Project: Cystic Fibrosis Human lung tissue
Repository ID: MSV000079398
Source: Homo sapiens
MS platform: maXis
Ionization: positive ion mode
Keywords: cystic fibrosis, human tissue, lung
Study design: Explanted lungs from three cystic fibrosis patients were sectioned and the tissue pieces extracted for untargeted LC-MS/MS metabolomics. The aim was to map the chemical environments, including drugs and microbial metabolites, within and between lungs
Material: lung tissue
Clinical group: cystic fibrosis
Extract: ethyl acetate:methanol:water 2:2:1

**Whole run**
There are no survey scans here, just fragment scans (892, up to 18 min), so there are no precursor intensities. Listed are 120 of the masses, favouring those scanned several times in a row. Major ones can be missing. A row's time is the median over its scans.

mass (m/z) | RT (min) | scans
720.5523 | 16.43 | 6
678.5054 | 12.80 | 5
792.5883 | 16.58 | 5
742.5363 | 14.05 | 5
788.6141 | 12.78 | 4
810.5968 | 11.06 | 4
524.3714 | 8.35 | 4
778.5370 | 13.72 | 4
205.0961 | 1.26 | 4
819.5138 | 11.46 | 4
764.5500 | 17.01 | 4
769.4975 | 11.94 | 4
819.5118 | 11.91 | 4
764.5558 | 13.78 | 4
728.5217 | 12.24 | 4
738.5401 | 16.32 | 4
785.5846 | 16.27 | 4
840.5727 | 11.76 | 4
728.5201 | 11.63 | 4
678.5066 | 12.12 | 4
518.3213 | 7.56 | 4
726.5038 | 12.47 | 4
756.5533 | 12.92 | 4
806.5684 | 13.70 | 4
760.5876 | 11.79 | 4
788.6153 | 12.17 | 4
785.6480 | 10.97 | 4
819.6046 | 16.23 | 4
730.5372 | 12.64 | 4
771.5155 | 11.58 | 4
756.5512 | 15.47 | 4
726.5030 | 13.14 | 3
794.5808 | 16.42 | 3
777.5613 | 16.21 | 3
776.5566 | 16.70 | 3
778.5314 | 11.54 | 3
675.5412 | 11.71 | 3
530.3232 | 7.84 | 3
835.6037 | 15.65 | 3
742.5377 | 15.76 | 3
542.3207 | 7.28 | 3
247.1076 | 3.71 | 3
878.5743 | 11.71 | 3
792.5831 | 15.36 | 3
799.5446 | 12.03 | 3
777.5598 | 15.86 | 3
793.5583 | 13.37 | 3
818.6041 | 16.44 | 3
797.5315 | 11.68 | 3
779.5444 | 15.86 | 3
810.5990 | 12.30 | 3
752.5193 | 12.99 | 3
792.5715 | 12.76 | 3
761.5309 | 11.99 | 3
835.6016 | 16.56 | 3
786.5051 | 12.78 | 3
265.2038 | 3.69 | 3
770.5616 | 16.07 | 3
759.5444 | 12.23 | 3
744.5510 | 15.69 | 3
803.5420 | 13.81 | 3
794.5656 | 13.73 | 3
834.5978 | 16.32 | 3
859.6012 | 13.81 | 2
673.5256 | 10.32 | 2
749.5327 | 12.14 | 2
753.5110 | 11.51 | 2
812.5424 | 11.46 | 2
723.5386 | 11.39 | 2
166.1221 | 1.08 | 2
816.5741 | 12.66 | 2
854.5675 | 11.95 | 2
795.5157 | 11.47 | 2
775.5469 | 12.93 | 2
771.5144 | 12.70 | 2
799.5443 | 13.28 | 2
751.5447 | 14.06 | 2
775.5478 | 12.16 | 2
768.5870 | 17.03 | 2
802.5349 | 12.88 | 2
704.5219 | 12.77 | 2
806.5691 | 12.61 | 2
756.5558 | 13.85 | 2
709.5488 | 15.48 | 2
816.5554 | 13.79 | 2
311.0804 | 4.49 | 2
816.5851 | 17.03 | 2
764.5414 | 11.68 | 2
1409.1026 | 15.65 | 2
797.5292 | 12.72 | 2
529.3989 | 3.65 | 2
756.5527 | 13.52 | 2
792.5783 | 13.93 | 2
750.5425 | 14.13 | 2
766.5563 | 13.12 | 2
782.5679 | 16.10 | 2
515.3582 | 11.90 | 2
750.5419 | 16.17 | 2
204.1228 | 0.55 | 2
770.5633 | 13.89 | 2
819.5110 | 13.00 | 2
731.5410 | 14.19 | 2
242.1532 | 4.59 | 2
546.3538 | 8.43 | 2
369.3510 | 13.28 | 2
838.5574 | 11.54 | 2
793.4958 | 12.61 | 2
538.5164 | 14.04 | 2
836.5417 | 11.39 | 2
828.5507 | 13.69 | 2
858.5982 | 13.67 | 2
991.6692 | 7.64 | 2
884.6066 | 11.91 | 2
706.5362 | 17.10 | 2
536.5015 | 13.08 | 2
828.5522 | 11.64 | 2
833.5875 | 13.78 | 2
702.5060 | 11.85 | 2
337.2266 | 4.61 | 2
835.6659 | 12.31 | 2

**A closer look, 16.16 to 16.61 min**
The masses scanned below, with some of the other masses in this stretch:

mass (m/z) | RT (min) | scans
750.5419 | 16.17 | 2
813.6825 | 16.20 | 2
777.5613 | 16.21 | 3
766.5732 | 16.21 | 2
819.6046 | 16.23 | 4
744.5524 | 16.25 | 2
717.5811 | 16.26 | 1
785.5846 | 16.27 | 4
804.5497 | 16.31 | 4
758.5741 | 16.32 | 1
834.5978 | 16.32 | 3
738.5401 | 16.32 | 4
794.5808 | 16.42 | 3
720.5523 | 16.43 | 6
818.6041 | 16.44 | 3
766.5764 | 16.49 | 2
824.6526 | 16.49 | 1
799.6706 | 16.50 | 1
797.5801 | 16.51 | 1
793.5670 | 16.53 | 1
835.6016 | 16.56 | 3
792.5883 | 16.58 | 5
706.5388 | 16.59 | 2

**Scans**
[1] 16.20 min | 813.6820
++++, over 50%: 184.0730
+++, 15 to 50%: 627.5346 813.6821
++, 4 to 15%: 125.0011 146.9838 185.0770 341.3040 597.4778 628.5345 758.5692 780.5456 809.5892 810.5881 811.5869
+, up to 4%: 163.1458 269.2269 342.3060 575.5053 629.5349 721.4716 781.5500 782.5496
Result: Likely formula C47H93N2O6P ([M+H]+, ion C47H94N2O6P+). Likely class: Sphingolipids.
Peak formulas, by exact mass:
341.3040 = C21H41O3+
597.4778 = C34H66N2O4P+

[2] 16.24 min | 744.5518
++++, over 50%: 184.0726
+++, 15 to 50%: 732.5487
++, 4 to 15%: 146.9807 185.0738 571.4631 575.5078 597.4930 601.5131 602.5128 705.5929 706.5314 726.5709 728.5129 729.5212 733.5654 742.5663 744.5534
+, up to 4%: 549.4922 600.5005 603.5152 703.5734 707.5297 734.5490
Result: Likely formula C41H78NO8P ([M+H]+, ion C41H79NO8P+). Likely class: Glycerophospholipids.
Peak formulas, by exact mass:
602.5128 = C38H68NO4+
744.5534 = C41H79NO8P+ (precursor)

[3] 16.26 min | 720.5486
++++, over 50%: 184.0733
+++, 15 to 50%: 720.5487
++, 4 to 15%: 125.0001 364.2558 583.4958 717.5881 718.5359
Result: Lipid PC 31:0 (C39H78NO8P, [M+H]+); chains and positions are not fixed.

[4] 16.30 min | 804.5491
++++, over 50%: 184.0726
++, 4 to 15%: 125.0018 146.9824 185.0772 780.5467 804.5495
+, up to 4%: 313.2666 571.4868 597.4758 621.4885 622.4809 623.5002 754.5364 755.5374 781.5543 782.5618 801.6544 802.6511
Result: Lipid PC 38:7 (C46H78NO8P, [M+H]+); chains and positions are not fixed.

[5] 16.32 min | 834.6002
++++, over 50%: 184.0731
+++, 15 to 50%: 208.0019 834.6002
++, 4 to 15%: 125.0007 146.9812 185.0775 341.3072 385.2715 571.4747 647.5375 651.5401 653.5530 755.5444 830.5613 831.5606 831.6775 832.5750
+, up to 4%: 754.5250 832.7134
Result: Likely formula C48H84NO8P ([M+H]+, ion C48H85NO8P+). Likely class: Glycerophospholipids.
Peak formulas, by exact mass:
571.4747 = C37H63O4+
834.6002 = C48H85NO8P+ (precursor)

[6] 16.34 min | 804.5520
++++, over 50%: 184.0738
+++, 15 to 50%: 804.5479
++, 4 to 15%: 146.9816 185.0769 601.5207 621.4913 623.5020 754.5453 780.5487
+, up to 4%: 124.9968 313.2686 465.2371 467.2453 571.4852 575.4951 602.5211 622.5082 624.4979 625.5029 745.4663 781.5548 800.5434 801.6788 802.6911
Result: Likely the lipid PC 38:7 (C46H78NO8P, [M+H]+).
Peak formulas, by exact mass:
601.5207 = C39H69O4+
804.5479 = C46H79NO8P+ (precursor)

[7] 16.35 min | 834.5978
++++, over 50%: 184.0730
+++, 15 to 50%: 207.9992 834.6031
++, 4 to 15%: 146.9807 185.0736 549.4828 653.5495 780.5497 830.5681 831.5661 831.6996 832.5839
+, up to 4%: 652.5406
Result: Likely formula C48H84NO8P ([M+H]+, ion C48H85NO8P+). Likely class: Glycerophospholipids.
Peak formulas, by exact mass:
207.9992 = C5H7NO6P+
780.5497 = C44H79NO8P+ (C4H6 lost)
834.6031 = C48H85NO8P+ (precursor)

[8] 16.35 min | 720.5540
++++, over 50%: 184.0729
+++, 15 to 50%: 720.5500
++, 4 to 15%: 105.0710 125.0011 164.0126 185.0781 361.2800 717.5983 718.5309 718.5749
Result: Lipid: PC 31:0 (C39H78NO8P, [M+H]+).
Peak formulas, by exact mass:
105.0710 = C8H9+
720.5500 = C39H79NO8P+ (precursor)

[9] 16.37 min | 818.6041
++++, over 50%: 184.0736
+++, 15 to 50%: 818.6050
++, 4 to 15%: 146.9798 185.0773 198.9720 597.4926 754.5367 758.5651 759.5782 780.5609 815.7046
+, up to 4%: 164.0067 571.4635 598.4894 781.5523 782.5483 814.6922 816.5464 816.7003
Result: Likely formula C48H84NO7P ([M+H]+, ion C48H85NO7P+). Likely class: Glycerophospholipids. A better scan would help confirm this.

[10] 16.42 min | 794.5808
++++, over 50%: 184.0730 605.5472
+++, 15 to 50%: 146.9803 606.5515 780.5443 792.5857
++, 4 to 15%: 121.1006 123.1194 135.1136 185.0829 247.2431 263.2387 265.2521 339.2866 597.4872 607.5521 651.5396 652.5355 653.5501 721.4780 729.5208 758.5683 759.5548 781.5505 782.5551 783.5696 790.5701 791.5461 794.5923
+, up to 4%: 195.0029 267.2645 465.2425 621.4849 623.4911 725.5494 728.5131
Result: A weak lead: PC 34:1;O2, C42H82NO10P, [M+H]+. The selected precursor is its M+2 isotope peak.

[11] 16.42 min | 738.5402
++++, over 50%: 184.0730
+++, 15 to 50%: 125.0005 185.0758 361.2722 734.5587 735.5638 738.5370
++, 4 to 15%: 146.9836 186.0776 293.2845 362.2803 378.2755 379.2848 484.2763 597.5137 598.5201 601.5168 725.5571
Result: Tentative composition C42H77NO7P+. Likely class: Glycerophospholipids.
Peak formulas, by exact mass:
293.2845 = C20H37O+
361.2722 = C23H37O3+
362.2803 = C19H41NO3P+
378.2755 = C19H41NO4P+
379.2848 = C23H39O4+
598.5201 = C39H68NO3+
601.5168 = C39H69O4+
738.5370 = C42H77NO7P+ (precursor)

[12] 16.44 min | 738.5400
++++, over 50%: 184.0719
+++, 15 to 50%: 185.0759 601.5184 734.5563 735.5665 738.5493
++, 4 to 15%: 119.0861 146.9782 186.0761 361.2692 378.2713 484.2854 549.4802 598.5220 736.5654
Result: Tentative composition C42H77NO7P+. Likely class: Glycerophospholipids.
Peak formulas, by exact mass:
119.0861 = C9H11+
484.2854 = C25H43NO6P+
598.5220 = C39H68NO3+
601.5184 = C39H69O4+
738.5493 = C42H77NO7P+ (precursor)

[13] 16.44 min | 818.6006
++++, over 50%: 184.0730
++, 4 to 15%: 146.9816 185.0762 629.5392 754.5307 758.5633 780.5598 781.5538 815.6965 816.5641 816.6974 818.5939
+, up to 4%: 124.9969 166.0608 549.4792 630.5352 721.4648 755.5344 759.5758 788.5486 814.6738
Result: Likely formula C48H84NO7P ([M+H]+, ion C48H85NO7P+). Likely class: Glycerophospholipids. A better scan would help confirm this.

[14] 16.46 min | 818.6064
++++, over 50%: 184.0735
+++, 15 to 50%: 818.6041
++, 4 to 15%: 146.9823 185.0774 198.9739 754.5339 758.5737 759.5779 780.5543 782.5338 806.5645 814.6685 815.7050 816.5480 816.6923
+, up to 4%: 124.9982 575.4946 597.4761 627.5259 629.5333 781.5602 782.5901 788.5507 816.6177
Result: Likely formula C48H84NO7P ([M+H]+, ion C48H85NO7P+). Likely class: Glycerophospholipids.

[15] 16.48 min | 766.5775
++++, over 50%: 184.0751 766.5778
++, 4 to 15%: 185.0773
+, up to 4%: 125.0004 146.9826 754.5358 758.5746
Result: Ion formula C44H81NO7P+; adduct and structure open. Likely class: Glycerophospholipids.

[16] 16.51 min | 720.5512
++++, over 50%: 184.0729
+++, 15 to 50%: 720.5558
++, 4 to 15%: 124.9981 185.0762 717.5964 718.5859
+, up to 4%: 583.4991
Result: Fragments are those of a phosphatidylcholine. Mass fits PC 31:0, C39H78NO8P, as [M+H]+.

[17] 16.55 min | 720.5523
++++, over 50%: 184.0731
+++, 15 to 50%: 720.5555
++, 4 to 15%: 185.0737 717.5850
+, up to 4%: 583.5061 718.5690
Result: [M+H]+ of PC 31:0, C39H78NO8P (rule-based lipid annotation).

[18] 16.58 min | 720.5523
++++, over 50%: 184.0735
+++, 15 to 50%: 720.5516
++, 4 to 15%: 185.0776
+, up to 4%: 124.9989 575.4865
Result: Lipid PC 31:0 (C39H78NO8P, [M+H]+); chains and positions are not fixed.

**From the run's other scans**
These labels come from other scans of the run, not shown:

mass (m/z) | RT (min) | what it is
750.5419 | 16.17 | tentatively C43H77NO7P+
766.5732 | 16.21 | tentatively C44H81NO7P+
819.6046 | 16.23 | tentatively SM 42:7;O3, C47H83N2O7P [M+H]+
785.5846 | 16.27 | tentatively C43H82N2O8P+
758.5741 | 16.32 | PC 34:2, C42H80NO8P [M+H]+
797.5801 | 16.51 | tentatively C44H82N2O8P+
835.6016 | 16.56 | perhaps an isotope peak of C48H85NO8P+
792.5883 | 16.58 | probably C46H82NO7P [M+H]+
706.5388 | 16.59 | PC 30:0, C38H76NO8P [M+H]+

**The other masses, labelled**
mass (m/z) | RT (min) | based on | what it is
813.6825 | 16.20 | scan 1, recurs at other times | probably C47H93N2O6P [M+H]+ (perhaps background, or a peak's tail)
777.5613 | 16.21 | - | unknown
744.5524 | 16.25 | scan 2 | probably C41H78NO8P [M+H]+
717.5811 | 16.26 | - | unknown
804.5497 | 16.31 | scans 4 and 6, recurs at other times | PC 38:7, C46H78NO8P [M+H]+ (perhaps background, or a peak's tail)
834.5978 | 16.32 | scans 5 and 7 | probably C48H84NO8P [M+H]+
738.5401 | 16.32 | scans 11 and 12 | tentatively C42H77NO7P+
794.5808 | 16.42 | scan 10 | perhaps an isotope peak of C42H83NO10P+
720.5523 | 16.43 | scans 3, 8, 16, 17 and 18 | PC 31:0, C39H78NO8P [M+H]+
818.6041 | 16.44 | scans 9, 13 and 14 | probably C48H84NO7P [M+H]+
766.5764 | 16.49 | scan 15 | C44H81NO7P+
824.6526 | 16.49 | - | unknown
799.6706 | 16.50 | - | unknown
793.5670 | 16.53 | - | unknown